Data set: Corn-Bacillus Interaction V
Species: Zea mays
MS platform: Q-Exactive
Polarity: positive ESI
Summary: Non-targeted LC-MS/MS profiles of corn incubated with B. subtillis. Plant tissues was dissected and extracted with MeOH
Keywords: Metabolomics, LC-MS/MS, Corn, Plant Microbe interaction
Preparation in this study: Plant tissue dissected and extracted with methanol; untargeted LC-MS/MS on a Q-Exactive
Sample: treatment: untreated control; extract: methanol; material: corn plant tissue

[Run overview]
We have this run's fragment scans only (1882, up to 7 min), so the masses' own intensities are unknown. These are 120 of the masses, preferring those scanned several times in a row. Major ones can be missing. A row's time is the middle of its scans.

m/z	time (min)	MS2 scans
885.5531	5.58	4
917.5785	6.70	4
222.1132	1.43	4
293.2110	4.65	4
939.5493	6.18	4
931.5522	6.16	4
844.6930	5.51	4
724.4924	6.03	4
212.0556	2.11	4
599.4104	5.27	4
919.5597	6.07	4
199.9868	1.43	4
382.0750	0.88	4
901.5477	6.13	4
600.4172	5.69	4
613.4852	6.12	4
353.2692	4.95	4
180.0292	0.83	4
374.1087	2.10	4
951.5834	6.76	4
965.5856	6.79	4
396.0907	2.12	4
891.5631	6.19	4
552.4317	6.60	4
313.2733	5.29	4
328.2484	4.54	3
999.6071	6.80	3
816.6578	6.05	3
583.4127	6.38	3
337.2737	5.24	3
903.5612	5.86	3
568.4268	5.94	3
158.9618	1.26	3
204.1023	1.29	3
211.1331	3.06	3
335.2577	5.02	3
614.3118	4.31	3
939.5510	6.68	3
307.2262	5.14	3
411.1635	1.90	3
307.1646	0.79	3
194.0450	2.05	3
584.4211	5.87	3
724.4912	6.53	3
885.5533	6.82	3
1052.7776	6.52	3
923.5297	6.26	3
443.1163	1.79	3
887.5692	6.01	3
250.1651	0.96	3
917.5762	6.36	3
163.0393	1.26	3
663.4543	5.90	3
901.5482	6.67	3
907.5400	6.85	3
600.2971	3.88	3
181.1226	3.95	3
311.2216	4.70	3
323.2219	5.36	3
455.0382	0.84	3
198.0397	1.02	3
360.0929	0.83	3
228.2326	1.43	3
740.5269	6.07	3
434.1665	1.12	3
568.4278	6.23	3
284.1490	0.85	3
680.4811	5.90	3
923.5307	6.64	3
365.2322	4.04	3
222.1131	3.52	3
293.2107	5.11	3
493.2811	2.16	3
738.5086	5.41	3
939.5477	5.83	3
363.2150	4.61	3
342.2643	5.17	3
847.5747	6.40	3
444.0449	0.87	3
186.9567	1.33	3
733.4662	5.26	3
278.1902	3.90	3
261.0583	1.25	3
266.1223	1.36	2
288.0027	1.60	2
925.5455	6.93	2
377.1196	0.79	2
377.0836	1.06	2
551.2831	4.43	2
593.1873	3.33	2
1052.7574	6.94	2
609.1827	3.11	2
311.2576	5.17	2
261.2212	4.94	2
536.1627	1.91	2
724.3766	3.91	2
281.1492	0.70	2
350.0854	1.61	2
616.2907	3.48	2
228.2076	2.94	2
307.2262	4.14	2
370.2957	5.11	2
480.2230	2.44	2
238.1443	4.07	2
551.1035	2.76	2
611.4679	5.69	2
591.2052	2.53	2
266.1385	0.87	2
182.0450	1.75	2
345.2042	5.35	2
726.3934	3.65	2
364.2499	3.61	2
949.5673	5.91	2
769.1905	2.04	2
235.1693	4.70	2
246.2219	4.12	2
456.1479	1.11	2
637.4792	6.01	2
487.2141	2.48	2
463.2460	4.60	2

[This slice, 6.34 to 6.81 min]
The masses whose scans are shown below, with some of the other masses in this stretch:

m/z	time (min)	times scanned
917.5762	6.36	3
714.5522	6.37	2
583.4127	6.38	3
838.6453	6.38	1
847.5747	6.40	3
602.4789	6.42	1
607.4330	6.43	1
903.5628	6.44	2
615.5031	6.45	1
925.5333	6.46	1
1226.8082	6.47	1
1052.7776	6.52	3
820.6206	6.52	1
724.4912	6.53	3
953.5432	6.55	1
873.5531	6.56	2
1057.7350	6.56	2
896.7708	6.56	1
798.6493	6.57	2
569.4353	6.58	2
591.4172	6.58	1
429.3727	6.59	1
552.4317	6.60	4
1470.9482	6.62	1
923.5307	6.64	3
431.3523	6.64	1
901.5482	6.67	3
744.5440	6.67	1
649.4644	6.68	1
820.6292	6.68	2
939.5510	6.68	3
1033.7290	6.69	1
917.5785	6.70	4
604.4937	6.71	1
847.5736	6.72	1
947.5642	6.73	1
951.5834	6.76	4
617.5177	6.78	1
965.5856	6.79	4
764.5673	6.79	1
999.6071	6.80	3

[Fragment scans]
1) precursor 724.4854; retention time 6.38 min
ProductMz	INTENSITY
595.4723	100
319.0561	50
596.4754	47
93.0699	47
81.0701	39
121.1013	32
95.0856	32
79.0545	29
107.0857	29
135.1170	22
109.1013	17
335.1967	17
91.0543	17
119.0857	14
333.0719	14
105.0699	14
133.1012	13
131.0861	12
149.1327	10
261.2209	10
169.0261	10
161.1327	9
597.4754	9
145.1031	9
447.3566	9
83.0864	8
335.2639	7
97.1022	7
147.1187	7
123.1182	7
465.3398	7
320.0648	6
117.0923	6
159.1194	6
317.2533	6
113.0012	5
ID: Fragments with one fitting formula: 161.1327 C12H17+, 149.1327 C11H17+, 135.1170 C10H15+, 133.1012 C10H13+, 131.0861 C10H11+, 121.1013 C9H13+, 119.0857 C9H11+, 109.1013 C8H13+, 107.0857 C8H11+, 105.0699 C8H9+, 95.0856 C7H11+, 93.0699 C7H9+, 91.0543 C7H7+, 81.0701 C6H9+, 79.0545 C6H7+. Possible markers: 91.0543 (benzyl or tropylium). No formula scored well. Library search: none.

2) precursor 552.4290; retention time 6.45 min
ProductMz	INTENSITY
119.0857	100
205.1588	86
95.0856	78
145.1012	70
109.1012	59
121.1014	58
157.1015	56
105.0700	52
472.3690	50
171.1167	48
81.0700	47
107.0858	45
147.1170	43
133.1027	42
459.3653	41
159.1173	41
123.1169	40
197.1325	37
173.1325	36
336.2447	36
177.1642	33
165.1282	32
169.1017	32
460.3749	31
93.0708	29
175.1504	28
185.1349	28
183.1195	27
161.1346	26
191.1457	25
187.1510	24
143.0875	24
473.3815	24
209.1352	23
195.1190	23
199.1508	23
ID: Fragments with one fitting formula: 173.1325 C13H17+, 171.1167 C13H15+, 169.1017 C13H13+, 165.1282 C11H17O+, 159.1173 C12H15+, 157.1015 C12H13+, 147.1170 C11H15+, 145.1012 C11H13+, 123.1169 C9H15+, 121.1014 C9H13+, 119.0857 C9H11+, 109.1012 C8H13+, 107.0858 C8H11+, 105.0700 C8H9+, 95.0856 C7H11+, 81.0700 C6H9+. No formula scored well. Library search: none.

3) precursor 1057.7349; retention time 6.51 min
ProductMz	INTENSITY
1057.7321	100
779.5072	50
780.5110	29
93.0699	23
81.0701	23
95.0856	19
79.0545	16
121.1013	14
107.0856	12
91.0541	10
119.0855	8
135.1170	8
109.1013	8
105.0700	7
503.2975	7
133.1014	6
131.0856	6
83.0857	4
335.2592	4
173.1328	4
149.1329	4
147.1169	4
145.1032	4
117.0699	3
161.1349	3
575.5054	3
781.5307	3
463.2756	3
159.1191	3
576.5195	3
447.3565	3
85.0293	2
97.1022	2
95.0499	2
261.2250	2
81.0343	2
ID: Fragments with one fitting formula: 173.1328 C13H17+, 149.1329 C11H17+, 147.1169 C11H15+, 135.1170 C10H15+, 133.1014 C10H13+, 131.0856 C10H11+, 121.1013 C9H13+, 119.0855 C9H11+, 117.0699 C9H9+, 109.1013 C8H13+, 107.0856 C8H11+, 105.0700 C8H9+, 95.0856 C7H11+, 93.0699 C7H9+, 91.0541 C7H7+, 83.0857 C6H11+, 81.0701 C6H9+, 79.0545 C6H7+. Possible markers: 91.0541 (benzyl or tropylium). No formula scored well. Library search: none.

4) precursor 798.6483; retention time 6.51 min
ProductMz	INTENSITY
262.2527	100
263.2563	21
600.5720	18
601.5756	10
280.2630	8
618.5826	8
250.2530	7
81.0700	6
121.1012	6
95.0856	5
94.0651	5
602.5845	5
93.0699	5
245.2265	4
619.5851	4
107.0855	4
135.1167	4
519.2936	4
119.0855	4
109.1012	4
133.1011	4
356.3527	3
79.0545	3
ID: Tentatively the lipid HexCer 40:2;O3 (C46H87NO9, [M+H]+). (p = 0.51).
Peak assignments: 81.0700: C6H9+; 93.0699: C7H9+; 94.0651: C6H8N+; 95.0856: C7H11+; 121.1012: C9H13+; 245.2265: C18H29+; 250.2530: C17H32N+; 262.2527: C18H32N+; 280.2630: C18H34NO+; 600.5720: C40H74NO2+; 601.5756: C37H77O5+; 618.5826: C40H76NO3+

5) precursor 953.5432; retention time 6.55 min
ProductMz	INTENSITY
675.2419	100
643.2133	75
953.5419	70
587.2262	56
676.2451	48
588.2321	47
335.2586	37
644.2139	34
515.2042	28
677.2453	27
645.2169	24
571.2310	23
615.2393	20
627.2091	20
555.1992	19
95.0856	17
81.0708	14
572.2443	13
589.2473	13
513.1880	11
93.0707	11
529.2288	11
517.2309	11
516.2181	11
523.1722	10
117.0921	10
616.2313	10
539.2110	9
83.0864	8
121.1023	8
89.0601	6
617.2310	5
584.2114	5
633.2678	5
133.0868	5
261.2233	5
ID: Tentative composition C56H74N4NaO8+. This ion alone may not settle the call. (p = 0.64).
Peak assignments: 81.0708: C6H9+; 83.0864: C6H11+; 93.0707: C7H9+; 95.0856: C7H11+; 335.2586: C21H35O3+; 516.2181: C34H30NO4+; 572.2443: C37H34NO5+; 587.2262: C33H32N4NaO5+; 615.2393: C39H35O7+; 617.2310: C37H33N2O7+; 627.2091: C36H32N2NaO7+; 633.2678: C35H38N4NaO6+; 675.2419: C36H36N4NaO8+; 953.5419: C56H74N4NaO8+ precursor

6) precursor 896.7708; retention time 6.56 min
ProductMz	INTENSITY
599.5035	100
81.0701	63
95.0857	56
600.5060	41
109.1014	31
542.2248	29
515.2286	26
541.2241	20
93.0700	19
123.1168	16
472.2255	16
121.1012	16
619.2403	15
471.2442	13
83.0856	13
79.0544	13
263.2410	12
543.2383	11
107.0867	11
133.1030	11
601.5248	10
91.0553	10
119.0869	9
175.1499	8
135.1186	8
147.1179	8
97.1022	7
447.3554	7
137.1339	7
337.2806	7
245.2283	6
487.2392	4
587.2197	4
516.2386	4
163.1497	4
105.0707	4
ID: Lipid: TG 54:6 (C57H98O6, [M+NH4]+).
Peak assignments: 79.0544: C6H7+; 81.0701: C6H9+; 83.0856: C6H11+; 91.0553: C7H7+; 93.0700: C7H9+; 95.0857: C7H11+; 97.1022: C7H13+; 105.0707: C8H9+; 109.1014: C8H13+; 121.1012: C9H13+; 123.1168: C9H15+; 147.1179: C11H15+; 599.5035: C39H67O4+

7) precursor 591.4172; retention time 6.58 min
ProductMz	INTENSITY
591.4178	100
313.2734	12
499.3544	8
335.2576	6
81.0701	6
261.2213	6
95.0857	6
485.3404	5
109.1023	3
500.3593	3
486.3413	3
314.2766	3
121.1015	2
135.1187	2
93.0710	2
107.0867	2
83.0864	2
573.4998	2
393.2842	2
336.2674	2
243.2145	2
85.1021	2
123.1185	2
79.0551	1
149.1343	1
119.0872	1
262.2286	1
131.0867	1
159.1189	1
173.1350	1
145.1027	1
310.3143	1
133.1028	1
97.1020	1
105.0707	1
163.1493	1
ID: The ion is C40H56NaO2+. This ion alone may not settle the call.

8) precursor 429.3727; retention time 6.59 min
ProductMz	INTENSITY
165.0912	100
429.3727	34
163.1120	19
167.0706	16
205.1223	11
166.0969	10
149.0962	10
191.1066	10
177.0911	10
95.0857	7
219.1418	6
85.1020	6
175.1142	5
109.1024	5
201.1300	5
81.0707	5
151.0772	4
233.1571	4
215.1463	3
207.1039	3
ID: The ion is C29H49O2+. (p = 0.98). Class: Prenol lipids.
Structure candidates for C29H48O2 [M+H]+, most likely first: Cc1c(C)c2c(c(C)c1O)CCC(C)(C=CCC(C)CCCC(C)CCCC(C)C)O2 (0.26); other (0.74)
Peak assignments: 81.0707: C6H9+; 85.1020: C6H13+; 95.0857: C7H11+; 149.0962: C10H13O+; 163.1120: C11H15O+; 165.0912: C10H13O2+; 177.0911: C11H13O2+; 191.1066: C12H15O2+; 205.1223: C13H17O2+; 429.3727: C29H49O2+ precursor

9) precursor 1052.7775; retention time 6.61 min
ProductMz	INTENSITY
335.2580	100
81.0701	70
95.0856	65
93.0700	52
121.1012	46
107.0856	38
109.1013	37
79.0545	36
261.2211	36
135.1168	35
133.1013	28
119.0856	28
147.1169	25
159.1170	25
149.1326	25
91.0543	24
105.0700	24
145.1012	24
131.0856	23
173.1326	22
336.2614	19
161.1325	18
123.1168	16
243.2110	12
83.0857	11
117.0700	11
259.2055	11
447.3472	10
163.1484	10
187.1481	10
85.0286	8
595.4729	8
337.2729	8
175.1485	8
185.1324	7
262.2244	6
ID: Fragments with one fitting formula: 173.1326 C13H17+, 163.1484 C12H19+, 161.1325 C12H17+, 159.1170 C12H15+, 149.1326 C11H17+, 147.1169 C11H15+, 145.1012 C11H13+, 135.1168 C10H15+, 133.1013 C10H13+, 131.0856 C10H11+, 123.1168 C9H15+, 121.1012 C9H13+, 119.0856 C9H11+, 117.0700 C9H9+, 109.1013 C8H13+, 107.0856 C8H11+, 105.0700 C8H9+, 95.0856 C7H11+, 93.0700 C7H9+, 91.0543 C7H7+, 85.0286 C4H5O2+, 83.0857 C6H11+, 81.0701 C6H9+, 79.0545 C6H7+. Possible markers: 91.0543 (benzyl or tropylium). No formula scored well. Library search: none.

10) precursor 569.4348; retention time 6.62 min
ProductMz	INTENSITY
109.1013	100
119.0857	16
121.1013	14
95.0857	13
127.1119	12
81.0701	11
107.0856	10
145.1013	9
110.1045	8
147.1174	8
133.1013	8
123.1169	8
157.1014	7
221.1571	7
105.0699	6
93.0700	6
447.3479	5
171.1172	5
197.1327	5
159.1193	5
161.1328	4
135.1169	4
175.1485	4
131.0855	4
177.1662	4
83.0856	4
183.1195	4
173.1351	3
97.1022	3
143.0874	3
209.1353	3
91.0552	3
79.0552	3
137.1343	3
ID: Likely formula C40H56O2 ([M+H]+, ion C40H57O2+). (p = 0.93). Class: Prenol lipids.
Peak assignments: 81.0701: C6H9+; 93.0700: C7H9+; 95.0857: C7H11+; 105.0699: C8H9+; 107.0856: C8H11+; 109.1013: C8H13+; 119.0857: C9H11+; 121.1013: C9H13+; 123.1169: C9H15+; 127.1119: C8H15O+; 133.1013: C10H13+; 135.1169: C10H15+; 145.1013: C11H13+; 147.1174: C11H15+; 157.1014: C12H13+; 161.1328: C12H17+; 171.1172: C13H15+; 175.1485: C13H19+; 197.1327: C15H17+

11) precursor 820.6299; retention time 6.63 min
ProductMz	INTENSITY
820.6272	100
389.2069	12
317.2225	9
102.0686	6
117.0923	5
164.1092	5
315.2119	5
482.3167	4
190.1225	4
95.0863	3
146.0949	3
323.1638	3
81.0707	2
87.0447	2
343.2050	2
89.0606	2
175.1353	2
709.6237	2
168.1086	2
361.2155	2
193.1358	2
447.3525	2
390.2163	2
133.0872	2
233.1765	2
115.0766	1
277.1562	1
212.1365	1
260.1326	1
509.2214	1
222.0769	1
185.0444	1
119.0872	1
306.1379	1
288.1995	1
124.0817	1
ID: The ion is C46H87NNaO9+. This ion alone may not settle the call.

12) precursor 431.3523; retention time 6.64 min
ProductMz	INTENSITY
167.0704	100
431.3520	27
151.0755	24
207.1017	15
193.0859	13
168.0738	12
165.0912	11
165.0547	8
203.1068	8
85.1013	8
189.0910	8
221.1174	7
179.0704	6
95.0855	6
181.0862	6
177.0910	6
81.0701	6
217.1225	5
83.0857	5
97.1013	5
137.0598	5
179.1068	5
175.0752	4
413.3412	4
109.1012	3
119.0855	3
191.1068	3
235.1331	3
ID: The ion is C28H47O3+. (p = 0.99).
Peak assignments: 81.0701: C6H9+; 83.0857: C6H11+; 85.1013: C6H13+; 95.0855: C7H11+; 97.1013: C7H13+; 137.0598: C8H9O2+; 151.0755: C9H11O2+; 165.0547: C9H9O3+; 165.0912: C10H13O2+; 167.0704: C9H11O3+; 175.0752: C11H11O2+; 177.0910: C11H13O2+; 179.0704: C10H11O3+; 179.1068: C11H15O2+; 181.0862: C10H13O3+; 189.0910: C12H13O2+; 193.0859: C11H13O3+; 203.1068: C13H15O2+; 207.1017: C12H15O3+; 217.1225: C14H17O2+; 221.1174: C13H17O3+; 431.3520: C28H47O3+ precursor

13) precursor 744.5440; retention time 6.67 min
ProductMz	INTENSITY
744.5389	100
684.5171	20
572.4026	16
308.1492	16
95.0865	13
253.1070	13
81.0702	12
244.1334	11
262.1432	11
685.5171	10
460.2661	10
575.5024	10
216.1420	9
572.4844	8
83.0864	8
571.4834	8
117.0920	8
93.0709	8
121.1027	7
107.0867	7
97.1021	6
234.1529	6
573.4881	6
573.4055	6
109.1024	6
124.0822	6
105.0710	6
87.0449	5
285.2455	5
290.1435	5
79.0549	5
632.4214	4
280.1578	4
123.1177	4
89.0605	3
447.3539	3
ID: Fragments with one fitting formula: 123.1177 C9H15+, 89.0605 C4H9O2+, 87.0449 C4H7O2+, 81.0702 C6H9+, 79.0549 C6H7+. No formula scored well. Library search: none.

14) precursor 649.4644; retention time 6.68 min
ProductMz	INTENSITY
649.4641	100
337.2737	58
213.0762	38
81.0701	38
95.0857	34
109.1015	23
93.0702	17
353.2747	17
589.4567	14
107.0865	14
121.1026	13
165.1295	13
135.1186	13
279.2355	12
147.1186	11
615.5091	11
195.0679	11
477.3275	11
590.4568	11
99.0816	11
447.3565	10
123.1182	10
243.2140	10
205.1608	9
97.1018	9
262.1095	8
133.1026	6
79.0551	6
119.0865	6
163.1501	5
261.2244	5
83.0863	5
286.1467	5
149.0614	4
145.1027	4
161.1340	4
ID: Likely formula C36H66O8 ([M+Na]+, ion C36H66NaO8+). This ion alone may not settle the call. (p = 0.72).
Peak assignments: 79.0551: C6H7+; 81.0701: C6H9+; 83.0863: C6H11+; 93.0702: C7H9+; 95.0857: C7H11+; 97.1018: C7H13+; 107.0865: C8H11+; 109.1015: C8H13+; 119.0865: C9H11+; 213.0762: C10H13O5+; 337.2737: C21H37O3+; 590.4568: C36H62O6+•; 649.4641: C36H66NaO8+ precursor

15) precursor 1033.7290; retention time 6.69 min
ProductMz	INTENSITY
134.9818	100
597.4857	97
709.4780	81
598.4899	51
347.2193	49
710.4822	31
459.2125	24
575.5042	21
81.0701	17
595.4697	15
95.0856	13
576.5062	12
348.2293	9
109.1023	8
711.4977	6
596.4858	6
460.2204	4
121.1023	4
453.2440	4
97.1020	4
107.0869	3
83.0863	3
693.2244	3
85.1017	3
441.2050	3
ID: Fragments with one fitting formula: 95.0856 C7H11+, 81.0701 C6H9+. No formula scored well. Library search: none.

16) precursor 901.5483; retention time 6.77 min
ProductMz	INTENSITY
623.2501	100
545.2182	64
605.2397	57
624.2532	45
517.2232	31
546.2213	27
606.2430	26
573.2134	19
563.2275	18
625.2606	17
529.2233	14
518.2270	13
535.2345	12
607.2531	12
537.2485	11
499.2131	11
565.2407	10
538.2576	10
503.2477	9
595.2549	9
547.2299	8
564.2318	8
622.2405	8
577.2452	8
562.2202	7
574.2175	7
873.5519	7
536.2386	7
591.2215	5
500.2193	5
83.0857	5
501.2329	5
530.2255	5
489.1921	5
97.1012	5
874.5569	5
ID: Likely formula C55H72N4O7 ([M+H]+, ion C55H73N4O7+). (p = 0.89). Class: Tetrapyrroles and derivatives.
Structure candidates for C55H72N4O7 [M+H]+, most likely first: C=Cc1c(C)c2cc3nc(c4c5[nH]c(cc6nc(cc1[nH]2)C(C=O)=C6CC)c(C)c5C(=O)C4(O)C(=O)OC)C(CCC(=O)OCC=C(C)CCCC(C)CCCC(C)CCCC(C)C)C3C (0.25); other (0.75)
Peak assignments: 83.0857: C6H11+; 97.1012: C7H13+; 501.2329: C25H33N4O7+; 535.2345: C32H31N4O4+; 536.2386: C29H34N3O7+; 537.2485: C32H33N4O4+; 545.2182: C33H29N4O4+; 562.2202: C35H32NO6+; 563.2275: C33H31N4O5+; 573.2134: C34H29N4O5+; 577.2452: C34H33N4O5+; 591.2215: C34H31N4O6+; 595.2549: C34H35N4O6+; 605.2397: C35H33N4O6+; 607.2531: C35H35N4O6+; 623.2501: C35H35N4O7+; 873.5519: C54H73N4O6+

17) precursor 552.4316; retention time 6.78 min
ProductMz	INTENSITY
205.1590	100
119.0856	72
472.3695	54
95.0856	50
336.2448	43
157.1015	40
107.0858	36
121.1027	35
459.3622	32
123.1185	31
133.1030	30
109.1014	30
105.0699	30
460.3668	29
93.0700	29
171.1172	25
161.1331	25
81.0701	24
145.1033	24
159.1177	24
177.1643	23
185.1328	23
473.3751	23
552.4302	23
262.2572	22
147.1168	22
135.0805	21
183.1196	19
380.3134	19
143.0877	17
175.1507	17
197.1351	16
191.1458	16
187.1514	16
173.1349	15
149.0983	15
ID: Fragments with one fitting formula: 171.1172 C13H15+, 161.1331 C12H17+, 159.1177 C12H15+, 157.1015 C12H13+, 147.1168 C11H15+, 135.0805 C9H11O+, 119.0856 C9H11+, 109.1014 C8H13+, 107.0858 C8H11+, 105.0699 C8H9+, 95.0856 C7H11+, 93.0700 C7H9+, 81.0701 C6H9+. No formula scored well. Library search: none.

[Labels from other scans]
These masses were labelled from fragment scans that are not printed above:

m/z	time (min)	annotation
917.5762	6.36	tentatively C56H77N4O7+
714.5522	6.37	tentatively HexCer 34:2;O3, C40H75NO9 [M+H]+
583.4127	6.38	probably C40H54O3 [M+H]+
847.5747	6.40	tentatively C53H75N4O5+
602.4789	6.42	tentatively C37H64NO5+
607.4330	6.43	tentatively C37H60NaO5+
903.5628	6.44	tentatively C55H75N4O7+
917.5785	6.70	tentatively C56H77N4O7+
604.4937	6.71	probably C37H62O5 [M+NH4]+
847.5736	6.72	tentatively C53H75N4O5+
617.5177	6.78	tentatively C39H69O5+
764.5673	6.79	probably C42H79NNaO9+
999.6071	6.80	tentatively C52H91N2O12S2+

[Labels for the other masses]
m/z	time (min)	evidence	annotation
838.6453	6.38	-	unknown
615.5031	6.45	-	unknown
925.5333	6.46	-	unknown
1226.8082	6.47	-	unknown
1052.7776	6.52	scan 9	unknown
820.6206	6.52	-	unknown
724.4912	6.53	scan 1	unknown
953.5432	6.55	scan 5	tentatively C56H74N4NaO8+
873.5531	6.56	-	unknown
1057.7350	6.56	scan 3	unknown
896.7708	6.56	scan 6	TG 54:6, C57H98O6 [M+NH4]+
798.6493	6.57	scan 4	tentatively HexCer 40:2;O3, C46H87NO9 [M+H]+
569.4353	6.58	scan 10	probably C40H56O2 [M+H]+
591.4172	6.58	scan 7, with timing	probably [M+Na]+ of the molecule that gives 569.4353 (C40H56O2)
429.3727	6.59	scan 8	C29H49O2+
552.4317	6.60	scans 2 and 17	unknown
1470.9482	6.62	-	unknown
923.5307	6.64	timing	probably [M+Na]+ of the molecule that gives 901.5482 (C55H72N4O7)
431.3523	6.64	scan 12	C28H47O3+
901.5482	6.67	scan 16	probably C55H72N4O7 [M+H]+
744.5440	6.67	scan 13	unknown
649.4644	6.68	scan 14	probably C36H66O8 [M+Na]+
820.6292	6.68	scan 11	probably C46H87NNaO9+
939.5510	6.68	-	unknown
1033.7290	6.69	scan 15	unknown
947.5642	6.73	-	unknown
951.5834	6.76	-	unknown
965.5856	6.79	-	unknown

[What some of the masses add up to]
- At 6.58 min, 2 masses probably come from one molecule, C40H56O2: 569.4353 [M+H]+ and 591.4172 [M+Na]+.
- At 6.67 min, 2 masses probably come from one molecule, C55H72N4O7: 901.5482 [M+H]+ and 923.5307 [M+Na]+.